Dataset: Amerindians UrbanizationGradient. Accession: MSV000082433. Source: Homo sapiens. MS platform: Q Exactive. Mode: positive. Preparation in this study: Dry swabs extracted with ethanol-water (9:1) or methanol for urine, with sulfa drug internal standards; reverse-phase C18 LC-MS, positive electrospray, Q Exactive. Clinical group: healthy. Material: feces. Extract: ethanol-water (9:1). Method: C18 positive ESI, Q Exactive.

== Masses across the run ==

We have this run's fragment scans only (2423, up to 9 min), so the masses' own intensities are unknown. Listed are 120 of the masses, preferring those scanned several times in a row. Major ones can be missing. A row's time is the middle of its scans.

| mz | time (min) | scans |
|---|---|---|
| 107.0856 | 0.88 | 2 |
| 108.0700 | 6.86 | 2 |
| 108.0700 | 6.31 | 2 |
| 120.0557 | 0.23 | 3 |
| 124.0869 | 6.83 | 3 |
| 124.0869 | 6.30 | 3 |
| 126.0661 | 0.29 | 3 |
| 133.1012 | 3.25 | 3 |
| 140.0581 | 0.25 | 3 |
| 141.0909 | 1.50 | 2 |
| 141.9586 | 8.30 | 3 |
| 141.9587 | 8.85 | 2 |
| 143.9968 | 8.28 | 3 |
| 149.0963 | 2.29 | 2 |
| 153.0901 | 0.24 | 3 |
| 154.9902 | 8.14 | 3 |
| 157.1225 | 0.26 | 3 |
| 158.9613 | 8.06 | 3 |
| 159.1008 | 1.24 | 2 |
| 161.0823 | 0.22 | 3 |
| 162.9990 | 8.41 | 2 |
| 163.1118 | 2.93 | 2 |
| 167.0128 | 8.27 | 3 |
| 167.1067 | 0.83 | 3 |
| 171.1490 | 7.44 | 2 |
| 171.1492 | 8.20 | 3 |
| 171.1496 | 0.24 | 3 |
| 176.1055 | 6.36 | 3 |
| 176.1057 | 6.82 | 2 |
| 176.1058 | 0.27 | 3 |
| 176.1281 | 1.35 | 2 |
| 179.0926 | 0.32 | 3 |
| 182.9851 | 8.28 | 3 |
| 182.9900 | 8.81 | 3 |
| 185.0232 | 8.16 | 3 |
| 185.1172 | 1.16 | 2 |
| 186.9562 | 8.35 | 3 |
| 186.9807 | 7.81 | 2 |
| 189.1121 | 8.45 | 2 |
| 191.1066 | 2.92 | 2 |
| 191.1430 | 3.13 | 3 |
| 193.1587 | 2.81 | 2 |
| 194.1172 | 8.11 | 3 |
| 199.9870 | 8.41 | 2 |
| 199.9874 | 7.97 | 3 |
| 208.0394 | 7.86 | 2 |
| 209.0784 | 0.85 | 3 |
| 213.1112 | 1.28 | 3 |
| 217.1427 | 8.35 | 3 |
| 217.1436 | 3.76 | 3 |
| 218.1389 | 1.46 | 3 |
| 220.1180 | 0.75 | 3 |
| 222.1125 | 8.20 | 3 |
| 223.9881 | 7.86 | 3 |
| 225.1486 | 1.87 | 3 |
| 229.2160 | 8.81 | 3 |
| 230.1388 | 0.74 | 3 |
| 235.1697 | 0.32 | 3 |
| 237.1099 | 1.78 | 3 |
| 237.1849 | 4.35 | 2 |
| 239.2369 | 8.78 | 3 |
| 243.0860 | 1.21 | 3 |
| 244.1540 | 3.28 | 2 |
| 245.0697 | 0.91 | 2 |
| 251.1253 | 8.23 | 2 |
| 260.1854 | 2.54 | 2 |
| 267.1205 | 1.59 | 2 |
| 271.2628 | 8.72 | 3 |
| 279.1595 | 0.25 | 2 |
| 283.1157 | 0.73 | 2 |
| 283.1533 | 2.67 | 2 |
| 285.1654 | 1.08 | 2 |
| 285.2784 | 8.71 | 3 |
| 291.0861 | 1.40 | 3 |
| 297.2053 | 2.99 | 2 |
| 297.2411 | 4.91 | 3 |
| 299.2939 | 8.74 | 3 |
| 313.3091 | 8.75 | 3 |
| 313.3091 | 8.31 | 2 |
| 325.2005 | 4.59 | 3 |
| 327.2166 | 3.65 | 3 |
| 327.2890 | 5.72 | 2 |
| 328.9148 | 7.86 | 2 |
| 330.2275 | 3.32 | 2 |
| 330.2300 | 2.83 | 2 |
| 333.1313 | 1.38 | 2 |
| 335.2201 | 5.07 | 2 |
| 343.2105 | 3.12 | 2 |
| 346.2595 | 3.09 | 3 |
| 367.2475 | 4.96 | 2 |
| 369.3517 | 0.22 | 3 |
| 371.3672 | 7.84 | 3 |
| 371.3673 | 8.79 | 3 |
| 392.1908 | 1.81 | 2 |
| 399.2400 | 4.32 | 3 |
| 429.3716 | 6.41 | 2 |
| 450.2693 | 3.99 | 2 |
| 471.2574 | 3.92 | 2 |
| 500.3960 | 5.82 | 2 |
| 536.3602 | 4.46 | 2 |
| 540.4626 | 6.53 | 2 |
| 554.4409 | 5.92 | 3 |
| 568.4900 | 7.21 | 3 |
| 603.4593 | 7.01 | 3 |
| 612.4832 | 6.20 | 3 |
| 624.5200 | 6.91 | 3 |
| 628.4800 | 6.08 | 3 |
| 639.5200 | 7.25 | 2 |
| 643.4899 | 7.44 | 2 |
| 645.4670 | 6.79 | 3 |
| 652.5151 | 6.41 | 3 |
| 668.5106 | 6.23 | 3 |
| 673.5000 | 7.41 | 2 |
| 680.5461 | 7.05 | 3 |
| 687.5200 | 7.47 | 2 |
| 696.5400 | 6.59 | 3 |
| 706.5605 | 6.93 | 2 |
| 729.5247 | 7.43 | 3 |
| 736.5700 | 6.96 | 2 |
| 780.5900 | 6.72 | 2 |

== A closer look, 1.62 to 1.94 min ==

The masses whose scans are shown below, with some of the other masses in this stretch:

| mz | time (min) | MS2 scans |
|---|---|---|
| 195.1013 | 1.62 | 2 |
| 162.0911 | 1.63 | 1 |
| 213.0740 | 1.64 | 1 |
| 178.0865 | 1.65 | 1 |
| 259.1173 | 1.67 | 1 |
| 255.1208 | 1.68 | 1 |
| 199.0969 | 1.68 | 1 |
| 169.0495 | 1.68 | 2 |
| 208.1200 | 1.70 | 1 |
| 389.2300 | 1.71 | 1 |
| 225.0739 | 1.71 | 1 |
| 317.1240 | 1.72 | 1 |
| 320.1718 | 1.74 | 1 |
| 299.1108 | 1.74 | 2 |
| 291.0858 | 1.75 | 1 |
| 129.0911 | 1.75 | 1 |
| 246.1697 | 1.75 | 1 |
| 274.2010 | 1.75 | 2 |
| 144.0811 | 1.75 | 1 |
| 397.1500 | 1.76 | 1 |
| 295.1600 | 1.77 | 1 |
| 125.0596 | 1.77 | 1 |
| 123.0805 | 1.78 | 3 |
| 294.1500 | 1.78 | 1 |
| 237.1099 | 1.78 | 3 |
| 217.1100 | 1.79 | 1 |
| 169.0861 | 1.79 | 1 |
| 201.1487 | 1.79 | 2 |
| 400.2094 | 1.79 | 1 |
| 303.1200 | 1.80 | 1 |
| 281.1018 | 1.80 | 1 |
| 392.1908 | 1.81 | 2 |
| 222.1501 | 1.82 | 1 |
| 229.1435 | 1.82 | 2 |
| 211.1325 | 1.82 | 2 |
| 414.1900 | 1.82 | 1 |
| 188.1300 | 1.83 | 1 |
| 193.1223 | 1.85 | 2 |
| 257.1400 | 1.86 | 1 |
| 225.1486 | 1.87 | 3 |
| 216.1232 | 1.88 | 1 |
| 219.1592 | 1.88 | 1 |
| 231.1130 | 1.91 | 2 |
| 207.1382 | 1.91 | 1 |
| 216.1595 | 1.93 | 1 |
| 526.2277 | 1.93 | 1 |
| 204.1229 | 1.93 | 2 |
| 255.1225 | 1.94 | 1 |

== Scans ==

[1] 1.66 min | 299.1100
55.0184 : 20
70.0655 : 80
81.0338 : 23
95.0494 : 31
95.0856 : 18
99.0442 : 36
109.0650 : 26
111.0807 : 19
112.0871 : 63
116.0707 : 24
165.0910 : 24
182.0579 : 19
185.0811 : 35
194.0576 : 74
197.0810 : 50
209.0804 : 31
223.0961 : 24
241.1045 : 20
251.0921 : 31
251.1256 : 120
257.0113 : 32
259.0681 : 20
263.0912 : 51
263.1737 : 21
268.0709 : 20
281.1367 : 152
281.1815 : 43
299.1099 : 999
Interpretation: Ion formula probably C10H15N6O5+. Another ion of the same compound would help confirm this.

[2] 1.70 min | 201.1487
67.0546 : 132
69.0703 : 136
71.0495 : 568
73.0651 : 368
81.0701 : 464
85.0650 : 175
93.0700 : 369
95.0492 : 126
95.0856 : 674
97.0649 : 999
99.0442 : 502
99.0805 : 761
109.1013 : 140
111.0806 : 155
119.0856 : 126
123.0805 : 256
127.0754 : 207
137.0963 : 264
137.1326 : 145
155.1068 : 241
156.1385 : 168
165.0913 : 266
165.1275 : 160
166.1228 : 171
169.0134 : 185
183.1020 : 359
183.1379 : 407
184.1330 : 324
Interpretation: Ion C11H21O3+, likely [M+H]+ of C11H20O3; structure open.
Peak assignments: 183.1379 C11H19O2+ loss of H2O | 165.1275 C11H17O+ loss of 2 H2O | 155.1068 C9H15O2+ loss of C2H6O | 137.1326 C10H17+ loss of CH2O2 + H2O | 137.0963 C9H13O+ | 127.0754 C7H11O2+ loss of C4H10O | 119.0856 C9H11+ | 111.0806 C7H11O+ loss of C4H10O2 | 109.1013 C8H13+ loss of C3H8O3 | 99.0805 C6H11O+ | 99.0442 C5H7O2+ | 97.0649 C6H9O+ | 95.0856 C7H11+ | 95.0492 C6H7O+ | 93.0700 C7H9+ | 85.0650 C5H9O+ | 81.0701 C6H9+ | 73.0651 C4H9O+ | 71.0495 C4H7O+ | 69.0703 C5H9+ | 67.0546 C5H7+

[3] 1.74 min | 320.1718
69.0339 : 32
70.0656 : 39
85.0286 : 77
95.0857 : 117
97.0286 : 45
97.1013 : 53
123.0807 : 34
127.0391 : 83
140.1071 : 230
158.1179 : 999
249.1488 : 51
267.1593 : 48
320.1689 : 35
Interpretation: Ion formula C14H26NO7+; adduct and structure open.
Peak assignments: 320.1689 C14H26NO7+ precursor | 158.1179 C8H16NO2+ | 140.1071 C8H14NO+ | 127.0391 C6H7O3+ | 97.1013 C7H13+ | 97.0286 C5H5O2+ | 95.0857 C7H11+ | 85.0286 C4H5O2+

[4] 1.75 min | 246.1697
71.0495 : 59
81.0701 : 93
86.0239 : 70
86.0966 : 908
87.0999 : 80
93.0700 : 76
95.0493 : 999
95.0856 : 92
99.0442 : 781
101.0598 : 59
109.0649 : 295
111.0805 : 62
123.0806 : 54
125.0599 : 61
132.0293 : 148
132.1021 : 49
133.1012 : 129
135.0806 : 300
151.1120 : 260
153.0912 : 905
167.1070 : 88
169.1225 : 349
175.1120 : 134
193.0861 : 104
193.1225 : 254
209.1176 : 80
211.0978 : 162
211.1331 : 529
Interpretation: Ion formula C12H24NO4+; adduct and structure open.
Peak assignments: 211.1331 C12H19O3+ loss of H2O + NH3 | 193.1225 C12H17O2+ loss of 2 H2O + NH3 | 175.1120 C12H15O+ | 169.1225 C10H17O2+ loss of C2H7NO2 | 167.1070 C10H15O2+ | 153.0912 C9H13O2+ | 151.1120 C10H15O+ | 135.0806 C9H11O+ | 125.0599 C7H9O2+ | 111.0805 C7H11O+ | 109.0649 C7H9O+ | 101.0598 C5H9O2+ | 99.0442 C5H7O2+ | 95.0856 C7H11+ | 95.0493 C6H7O+ | 93.0700 C7H9+ | 81.0701 C6H9+ | 71.0495 C4H7O+

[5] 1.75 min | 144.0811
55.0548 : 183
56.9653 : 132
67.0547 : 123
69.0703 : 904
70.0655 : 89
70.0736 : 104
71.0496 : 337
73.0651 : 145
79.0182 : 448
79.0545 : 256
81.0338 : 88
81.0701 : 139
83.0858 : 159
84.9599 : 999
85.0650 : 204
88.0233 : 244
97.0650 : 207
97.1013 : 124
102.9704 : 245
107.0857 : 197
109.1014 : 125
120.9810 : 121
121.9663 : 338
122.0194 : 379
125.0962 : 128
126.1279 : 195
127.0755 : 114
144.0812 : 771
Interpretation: Ion formula probably C10H10N+. A better scan would help confirm this. Some main peaks are unassigned, so the spectrum may be mixed.

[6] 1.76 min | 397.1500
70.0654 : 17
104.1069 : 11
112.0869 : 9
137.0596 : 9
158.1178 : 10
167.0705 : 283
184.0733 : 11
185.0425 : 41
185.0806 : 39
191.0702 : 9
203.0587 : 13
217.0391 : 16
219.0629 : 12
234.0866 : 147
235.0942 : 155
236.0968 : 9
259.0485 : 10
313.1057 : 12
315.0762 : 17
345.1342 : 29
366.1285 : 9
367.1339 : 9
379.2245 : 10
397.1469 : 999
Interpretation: Ion C17H26NaO9+, likely [M+Na]+ of C17H26O9; structure open. Likely class: Organooxygen compounds.
Peak assignments: 397.1469 C17H26NaO9+ precursor | 235.0942 C11H16NaO4+ | 234.0866 C11H15NaO4+• | 219.0629 C10H12NaO4+ | 185.0806 C9H13O4+ | 185.0425 C6H10NaO5+ | 167.0705 C9H11O3+
Ranked candidates for C17H26O9 [M+Na]+: Dihydrosyringin, COc1cc(CCCO)cc(OC)c1OC1OC(CO)C(O)C(O)C1O, p=23% | not listed, p=77%

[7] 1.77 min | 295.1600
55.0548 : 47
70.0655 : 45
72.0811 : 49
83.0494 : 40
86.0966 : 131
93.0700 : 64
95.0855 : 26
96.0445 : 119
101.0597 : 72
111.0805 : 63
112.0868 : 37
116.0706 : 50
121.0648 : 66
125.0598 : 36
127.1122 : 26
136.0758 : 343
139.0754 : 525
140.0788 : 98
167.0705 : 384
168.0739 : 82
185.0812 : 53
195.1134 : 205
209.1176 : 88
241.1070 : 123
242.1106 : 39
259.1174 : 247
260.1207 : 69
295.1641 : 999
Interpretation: By mass alone: 116.0706 C5H10NO2+, 112.0868 C5H10N3+, 93.0700 C7H9+, 86.0966 C5H12N+, 83.0494 C5H7O+, 72.0811 C4H10N+, 70.0655 C4H8N+, 55.0548 C4H7+.

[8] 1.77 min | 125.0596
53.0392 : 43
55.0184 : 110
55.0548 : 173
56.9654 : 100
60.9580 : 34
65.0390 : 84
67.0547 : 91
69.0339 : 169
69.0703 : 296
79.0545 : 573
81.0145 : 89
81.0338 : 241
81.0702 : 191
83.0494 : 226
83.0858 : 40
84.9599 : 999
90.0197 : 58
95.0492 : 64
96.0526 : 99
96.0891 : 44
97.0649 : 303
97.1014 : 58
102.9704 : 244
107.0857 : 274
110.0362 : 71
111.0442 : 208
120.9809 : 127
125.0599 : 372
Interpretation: Ion formula probably C7H9O2+.
Peak assignments: 125.0599 C7H9O2+ precursor | 111.0442 C6H7O2+ loss of CH2 | 97.0649 C6H9O+ loss of CO | 95.0492 C6H7O+ loss of CH2O | 83.0494 C5H7O+ loss of C2H2O | 81.0702 C6H9+ loss of CO2 | 81.0338 C5H5O+ loss of C2H4O | 79.0545 C6H7+ loss of CH2O2 | 69.0703 C5H9+ loss of C2O2 | 69.0339 C4H5O+ loss of C3H4O | 67.0547 C5H7+ loss of C2H2O2 | 65.0390 C5H5+ loss of C2H4O2 | 55.0548 C4H7+ loss of C3H2O2 | 55.0184 C3H3O+ loss of C4H6O | 53.0392 C4H5+ loss of C3H4O2

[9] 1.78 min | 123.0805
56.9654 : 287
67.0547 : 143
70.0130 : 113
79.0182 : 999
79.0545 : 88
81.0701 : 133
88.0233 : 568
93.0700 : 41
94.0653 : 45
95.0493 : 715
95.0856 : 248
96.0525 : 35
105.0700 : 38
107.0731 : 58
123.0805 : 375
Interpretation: Ion C8H11O+, likely [M+H]+ of C8H10O; structure open.
Peak assignments: 95.0856 C7H11+ loss of CO | 95.0493 C6H7O+ loss of C2H4 | 93.0700 C7H9+ loss of CH2O | 81.0701 C6H9+ loss of C2H2O | 79.0545 C6H7+ loss of C2H4O | 79.0182 C5H3O+ loss of C3H8 | 67.0547 C5H7+ loss of C3H4O

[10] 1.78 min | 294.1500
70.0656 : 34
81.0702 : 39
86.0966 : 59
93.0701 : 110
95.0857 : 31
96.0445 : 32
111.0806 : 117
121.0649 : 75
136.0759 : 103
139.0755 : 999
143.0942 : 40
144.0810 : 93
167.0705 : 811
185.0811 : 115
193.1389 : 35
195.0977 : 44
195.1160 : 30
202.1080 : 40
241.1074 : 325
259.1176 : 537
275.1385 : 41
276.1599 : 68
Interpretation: By mass alone: 144.0810 C10H10N+, 136.0759 C8H10NO+, 93.0701 C7H9+, 86.0966 C5H12N+.

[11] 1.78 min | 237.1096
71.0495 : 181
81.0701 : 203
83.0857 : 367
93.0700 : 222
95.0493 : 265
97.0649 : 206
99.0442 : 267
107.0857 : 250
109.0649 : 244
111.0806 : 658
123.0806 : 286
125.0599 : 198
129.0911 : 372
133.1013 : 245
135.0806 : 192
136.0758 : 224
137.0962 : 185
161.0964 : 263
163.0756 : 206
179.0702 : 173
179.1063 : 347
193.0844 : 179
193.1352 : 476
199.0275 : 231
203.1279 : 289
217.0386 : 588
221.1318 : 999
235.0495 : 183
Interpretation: Ion C11H18NaO4+, likely [M+Na]+ of C11H18O4; structure open. Another ion of the same compound would help confirm this.
Peak assignments: 193.0844 C9H14NaO3+ loss of C2H4O | 179.1063 C11H15O2+ | 163.0756 C10H11O2+ | 161.0964 C11H13O+ | 137.0962 C9H13O+ | 135.0806 C9H11O+ | 129.0911 C7H13O2+ | 125.0599 C7H9O2+ | 111.0806 C7H11O+ | 109.0649 C7H9O+ | 107.0857 C8H11+ | 99.0442 C5H7O2+ | 97.0649 C6H9O+ | 95.0493 C6H7O+ | 93.0700 C7H9+ | 83.0857 C6H11+ | 81.0701 C6H9+ | 71.0495 C4H7O+

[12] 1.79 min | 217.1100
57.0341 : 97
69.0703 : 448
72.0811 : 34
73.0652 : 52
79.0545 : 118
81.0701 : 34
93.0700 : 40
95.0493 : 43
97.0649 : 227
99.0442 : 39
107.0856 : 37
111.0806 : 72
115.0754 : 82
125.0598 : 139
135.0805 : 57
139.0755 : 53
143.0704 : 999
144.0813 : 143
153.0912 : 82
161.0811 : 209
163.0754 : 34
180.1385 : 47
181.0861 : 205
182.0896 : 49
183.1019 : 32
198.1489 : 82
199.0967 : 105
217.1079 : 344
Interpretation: Ion C10H17O5+, likely [M+H]+ of C10H16O5; structure open.
Peak assignments: 217.1079 C10H17O5+ precursor | 199.0967 C10H15O4+ loss of H2O | 181.0861 C10H13O3+ loss of 2 H2O | 161.0811 C7H13O4+ loss of C3H4O | 153.0912 C9H13O2+ loss of CH2O2 + H2O | 143.0704 C7H11O3+ loss of C3H6O2 | 139.0755 C8H11O2+ loss of C2H6O3 | 135.0805 C9H11O+ | 125.0598 C7H9O2+ loss of C3H8O3 | 115.0754 C6H11O2+ | 111.0806 C7H11O+ | 97.0649 C6H9O+ | 95.0493 C6H7O+ | 93.0700 C7H9+ | 79.0545 C6H7+ | 73.0652 C4H9O+ | 69.0703 C5H9+ | 57.0341 C3H5O+

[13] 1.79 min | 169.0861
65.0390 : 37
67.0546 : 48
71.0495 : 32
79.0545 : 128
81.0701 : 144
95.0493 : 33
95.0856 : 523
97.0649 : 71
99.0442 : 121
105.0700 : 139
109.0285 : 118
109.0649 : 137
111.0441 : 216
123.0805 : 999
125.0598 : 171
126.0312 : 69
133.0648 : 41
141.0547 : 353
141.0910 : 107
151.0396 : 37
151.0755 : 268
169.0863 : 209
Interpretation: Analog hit: Terrein | CCCC1CC(=O)C(=O)C1=O | [M+H]+ | delta +14.0157 | +CH2. (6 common, 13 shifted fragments) Likely C9H12O3, observed as [M+H]+. The formula is firmer than the structure.
Peak assignments: 169.0863 C9H13O3+ precursor | 151.0755 C9H11O2+ loss of H2O | 141.0910 C8H13O2+ loss of CO | 133.0648 C9H9O+ loss of 2 H2O | 125.0598 C7H9O2+ loss of C2H4O | 111.0441 C6H7O2+ loss of C3H6O | 109.0649 C7H9O+ loss of C2H4O2 | 109.0285 C6H5O2+ loss of C3H8O | 105.0700 C8H9+ loss of CH2O2 + H2O | 99.0442 C5H7O2+ loss of C4H6O | 97.0649 C6H9O+ loss of C3H4O2 | 95.0856 C7H11+ loss of C2H2O3 | 95.0493 C6H7O+ loss of C3H6O2 | 81.0701 C6H9+ loss of C3H4O3 | 79.0545 C6H7+ loss of C3H6O3 | 71.0495 C4H7O+ loss of C5H6O2 | 67.0546 C5H7+ | 65.0390 C5H5+

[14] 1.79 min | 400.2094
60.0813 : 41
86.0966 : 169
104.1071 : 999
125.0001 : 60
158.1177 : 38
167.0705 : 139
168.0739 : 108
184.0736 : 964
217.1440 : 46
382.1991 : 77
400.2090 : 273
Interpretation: Tentatively the lipid LPC 8:0;O (C16H34NO8P, [M+H]+).
Peak assignments: 400.2090 C16H35NO8P+ precursor | 382.1991 C16H33NO7P+ loss of H2O | 217.1440 C11H21O4+ | 184.0736 C5H15NO4P+ | 167.0705 C9H11O3+ | 125.0001 C2H6O4P+ | 104.1071 C5H14NO+ | 86.0966 C5H12N+ | 60.0813 C3H10N+

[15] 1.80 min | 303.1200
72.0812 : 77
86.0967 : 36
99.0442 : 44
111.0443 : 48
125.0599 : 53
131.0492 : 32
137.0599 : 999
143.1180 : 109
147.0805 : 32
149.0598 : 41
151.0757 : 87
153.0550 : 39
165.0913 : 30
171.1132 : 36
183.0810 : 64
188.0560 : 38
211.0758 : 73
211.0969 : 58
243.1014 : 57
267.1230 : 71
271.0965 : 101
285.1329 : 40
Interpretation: Ion formula probably C15H20NaO5+. Another ion of the same compound would help confirm this.
Peak assignments: 267.1230 C14H19O5+ loss of CHNa | 243.1014 C15H15O3+ | 211.0969 C11H15O4+ loss of C4H5NaO | 211.0758 C14H11O2+ | 183.0810 C13H11O+ | 151.0757 C9H11O2+ | 149.0598 C9H9O2+ | 137.0599 C8H9O2+ | 125.0599 C7H9O2+ | 111.0443 C6H7O2+ | 99.0442 C5H7O2+

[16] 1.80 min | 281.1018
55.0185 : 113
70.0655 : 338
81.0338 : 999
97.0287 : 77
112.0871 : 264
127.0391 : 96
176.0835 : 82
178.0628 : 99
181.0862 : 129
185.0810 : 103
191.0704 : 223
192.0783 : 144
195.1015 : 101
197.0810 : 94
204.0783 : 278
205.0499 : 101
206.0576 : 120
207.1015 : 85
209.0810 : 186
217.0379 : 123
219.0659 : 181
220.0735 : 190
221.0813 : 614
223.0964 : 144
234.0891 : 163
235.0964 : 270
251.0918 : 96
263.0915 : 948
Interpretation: Losses from the precursor: H2O to 263.0915, CH2O2 to 235.0964, C2H4O2 to 221.0813, C3H2O3 to 195.1015. By mass alone: 97.0287 C5H5O2+, 81.0338 C5H5O+, 70.0655 C4H8N+, 55.0185 C3H3O+.

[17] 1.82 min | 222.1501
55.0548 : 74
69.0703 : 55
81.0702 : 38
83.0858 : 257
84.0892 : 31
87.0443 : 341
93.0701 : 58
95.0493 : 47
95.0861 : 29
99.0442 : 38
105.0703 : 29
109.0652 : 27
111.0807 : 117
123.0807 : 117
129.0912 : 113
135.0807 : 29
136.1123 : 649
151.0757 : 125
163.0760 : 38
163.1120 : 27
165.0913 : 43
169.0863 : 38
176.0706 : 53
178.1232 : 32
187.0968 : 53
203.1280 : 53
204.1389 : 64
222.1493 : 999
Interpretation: Ion formula C13H20NO2+; adduct and structure open.
Peak assignments: 222.1493 C13H20NO2+ precursor | 204.1389 C13H18NO+ loss of H2O | 178.1232 C11H16NO+ loss of C2H4O | 165.0913 C10H13O2+ loss of C3H7N | 163.1120 C11H15O+ loss of C2H5NO | 163.0760 C10H11O2+ loss of C3H9N | 151.0757 C9H11O2+ loss of C4H9N | 136.1123 C9H14N+ loss of C4H6O2 | 135.0807 C9H11O+ loss of C4H9NO | 129.0912 C7H13O2+ loss of C6H7N | 111.0807 C7H11O+ | 109.0652 C7H9O+ | 105.0703 C8H9+ | 99.0442 C5H7O2+ | 95.0861 C7H11+ | 95.0493 C6H7O+ | 93.0701 C7H9+ | 87.0443 C4H7O2+ | 83.0858 C6H11+ | 81.0702 C6H9+ | 69.0703 C5H9+ | 55.0548 C4H7+

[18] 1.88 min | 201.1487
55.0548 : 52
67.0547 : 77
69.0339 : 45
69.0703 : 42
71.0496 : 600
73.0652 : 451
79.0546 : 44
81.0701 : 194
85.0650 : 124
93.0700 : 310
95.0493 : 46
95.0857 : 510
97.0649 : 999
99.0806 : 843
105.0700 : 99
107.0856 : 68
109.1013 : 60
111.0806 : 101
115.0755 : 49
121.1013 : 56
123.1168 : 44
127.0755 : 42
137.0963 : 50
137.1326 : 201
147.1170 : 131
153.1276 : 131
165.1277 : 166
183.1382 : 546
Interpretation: Ion C11H21O3+, likely [M+H]+ of C11H20O3; structure open.
Peak assignments: 183.1382 C11H19O2+ loss of H2O | 165.1277 C11H17O+ loss of 2 H2O | 153.1276 C10H17O+ loss of CH4O2 | 147.1170 C11H15+ loss of 3 H2O | 137.1326 C10H17+ loss of CH2O2 + H2O | 137.0963 C9H13O+ | 127.0755 C7H11O2+ loss of C4H10O | 123.1168 C9H15+ loss of C2H6O3 | 115.0755 C6H11O2+ loss of C5H10O | 111.0806 C7H11O+ loss of C4H10O2 | 109.1013 C8H13+ loss of C3H8O3 | 107.0856 C8H11+ | 105.0700 C8H9+ | 99.0806 C6H11O+ | 97.0649 C6H9O+ | 95.0857 C7H11+ | 95.0493 C6H7O+ | 93.0700 C7H9+ | 85.0650 C5H9O+ | 81.0701 C6H9+ | 79.0546 C6H7+ | 73.0652 C4H9O+ | 71.0496 C4H7O+ | 69.0703 C5H9+ | 69.0339 C4H5O+ | 67.0547 C5H7+ | 55.0548 C4H7+

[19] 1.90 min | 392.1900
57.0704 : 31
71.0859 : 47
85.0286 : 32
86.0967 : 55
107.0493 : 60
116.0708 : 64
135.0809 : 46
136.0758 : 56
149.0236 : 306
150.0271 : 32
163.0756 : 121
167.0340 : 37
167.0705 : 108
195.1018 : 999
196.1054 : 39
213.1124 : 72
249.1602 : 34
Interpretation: Ion C17H30NO9+, likely [M+NH4]+ of C17H26O9; structure open.
Peak assignments: 213.1124 C11H17O4+ | 195.1018 C11H15O3+ | 167.0705 C9H11O3+ | 163.0756 C10H11O2+ | 149.0236 C8H5O3+ | 135.0809 C9H11O+ | 107.0493 C7H7O+ | 71.0859 C5H11+
Ranked candidates for C17H26O9 [M+NH4]+: CCC(O)c1cc(OC)c(OC2OC(CO)C(O)C(O)C2O)c(OC)c1, p=26% | not listed, p=74%

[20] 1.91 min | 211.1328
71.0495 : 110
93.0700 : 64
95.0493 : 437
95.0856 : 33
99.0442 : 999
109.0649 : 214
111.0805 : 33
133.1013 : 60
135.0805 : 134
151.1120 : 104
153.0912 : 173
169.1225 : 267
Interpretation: Ion formula C12H19O3+; adduct and structure open.
Peak assignments: 169.1225 C10H17O2+ loss of C2H2O | 153.0912 C9H13O2+ loss of C3H6O | 151.1120 C10H15O+ loss of C2H4O2 | 135.0805 C9H11O+ loss of C3H8O2 | 109.0649 C7H9O+ | 99.0442 C5H7O2+ | 95.0493 C6H7O+ | 93.0700 C7H9+ | 71.0495 C4H7O+

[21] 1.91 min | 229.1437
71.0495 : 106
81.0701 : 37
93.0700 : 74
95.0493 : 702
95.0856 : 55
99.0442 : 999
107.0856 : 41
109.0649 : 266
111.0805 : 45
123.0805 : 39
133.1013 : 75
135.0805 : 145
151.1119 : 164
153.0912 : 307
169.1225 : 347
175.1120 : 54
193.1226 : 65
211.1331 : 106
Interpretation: Ion C12H21O4+, likely [M+H]+ of C12H20O4; structure open.
Peak assignments: 211.1331 C12H19O3+ loss of H2O | 193.1226 C12H17O2+ loss of 2 H2O | 175.1120 C12H15O+ loss of 3 H2O | 169.1225 C10H17O2+ loss of C2H4O2 | 153.0912 C9H13O2+ loss of C3H8O2 | 151.1119 C10H15O+ loss of C2H6O3 | 135.0805 C9H11O+ | 111.0805 C7H11O+ | 109.0649 C7H9O+ | 107.0856 C8H11+ | 99.0442 C5H7O2+ | 95.0856 C7H11+ | 95.0493 C6H7O+ | 93.0700 C7H9+ | 71.0495 C4H7O+

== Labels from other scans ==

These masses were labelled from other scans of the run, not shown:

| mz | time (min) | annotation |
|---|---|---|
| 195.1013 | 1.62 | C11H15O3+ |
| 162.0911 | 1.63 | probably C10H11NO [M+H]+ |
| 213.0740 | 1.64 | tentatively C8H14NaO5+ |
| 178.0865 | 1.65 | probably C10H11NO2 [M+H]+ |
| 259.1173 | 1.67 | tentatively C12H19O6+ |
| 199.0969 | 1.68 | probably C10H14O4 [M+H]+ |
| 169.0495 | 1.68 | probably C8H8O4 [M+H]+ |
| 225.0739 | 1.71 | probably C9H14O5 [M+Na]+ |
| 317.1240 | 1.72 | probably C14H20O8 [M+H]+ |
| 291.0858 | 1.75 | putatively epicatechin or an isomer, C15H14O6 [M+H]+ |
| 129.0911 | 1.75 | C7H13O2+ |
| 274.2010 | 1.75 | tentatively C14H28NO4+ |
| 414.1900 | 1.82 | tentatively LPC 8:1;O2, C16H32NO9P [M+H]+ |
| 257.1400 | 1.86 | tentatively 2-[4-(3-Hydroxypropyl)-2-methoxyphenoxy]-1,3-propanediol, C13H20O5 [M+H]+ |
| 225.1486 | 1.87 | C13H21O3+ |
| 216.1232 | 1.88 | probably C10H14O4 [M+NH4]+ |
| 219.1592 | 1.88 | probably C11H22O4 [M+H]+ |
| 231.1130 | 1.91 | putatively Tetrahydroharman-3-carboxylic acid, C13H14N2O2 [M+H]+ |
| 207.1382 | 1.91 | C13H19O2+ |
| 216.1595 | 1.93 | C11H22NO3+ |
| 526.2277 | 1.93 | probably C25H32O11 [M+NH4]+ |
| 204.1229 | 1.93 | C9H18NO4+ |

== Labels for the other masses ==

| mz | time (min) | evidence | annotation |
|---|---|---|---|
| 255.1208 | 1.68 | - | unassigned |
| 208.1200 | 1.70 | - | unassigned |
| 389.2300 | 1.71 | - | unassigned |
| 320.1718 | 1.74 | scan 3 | C14H26NO7+ |
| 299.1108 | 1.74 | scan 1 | tentatively C10H15N6O5+ |
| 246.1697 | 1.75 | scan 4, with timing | probably [M+NH4]+ of the molecule that gives 229.1435 (C12H20O4) |
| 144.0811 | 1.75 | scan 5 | tentatively C10H10N+ (the spectrum may be mixed) |
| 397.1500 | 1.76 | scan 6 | probably C17H26O9 [M+Na]+ |
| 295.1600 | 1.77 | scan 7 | unassigned |
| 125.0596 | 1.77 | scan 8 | tentatively C7H9O2+ |
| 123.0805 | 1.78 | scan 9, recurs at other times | probably C8H10O [M+H]+ (perhaps background, or a peak's tail) |
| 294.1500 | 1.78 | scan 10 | unassigned |
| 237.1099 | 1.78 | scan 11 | probably C11H18O4 [M+Na]+ |
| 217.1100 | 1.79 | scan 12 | probably C10H16O5 [M+H]+ |
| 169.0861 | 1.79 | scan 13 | probably C9H12O3 [M+H]+ |
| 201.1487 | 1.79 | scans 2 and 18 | probably C11H20O3 [M+H]+ |
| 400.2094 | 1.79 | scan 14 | tentatively LPC 8:0;O, C16H34NO8P [M+H]+ |
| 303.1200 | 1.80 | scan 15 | tentatively C15H20NaO5+ |
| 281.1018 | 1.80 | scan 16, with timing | probably [M+H-2H2O]+ of the molecule that gives 317.1240 (C14H20O8) |
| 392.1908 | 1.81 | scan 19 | probably C17H26O9 [M+NH4]+ |
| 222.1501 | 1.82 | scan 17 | C13H20NO2+ |
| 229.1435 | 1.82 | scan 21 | probably C12H20O4 [M+H]+ |
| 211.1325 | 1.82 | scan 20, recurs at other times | C12H19O3+ (perhaps background, or a peak's tail) |
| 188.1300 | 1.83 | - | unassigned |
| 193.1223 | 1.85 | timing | probably [M+H-2H2O]+ of the molecule that gives 229.1435 (C12H20O4) |
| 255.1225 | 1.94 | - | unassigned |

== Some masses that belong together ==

- At 1.72 min, 2 masses probably come from one molecule, C14H20O8: 317.1240 [M+H]+ and 281.1018 [M+H-2H2O]+.
- At 1.82 min, 3 masses probably come from one molecule, C12H20O4: 229.1435 [M+H]+, 246.1697 [M+NH4]+ and 193.1223 [M+H-2H2O]+.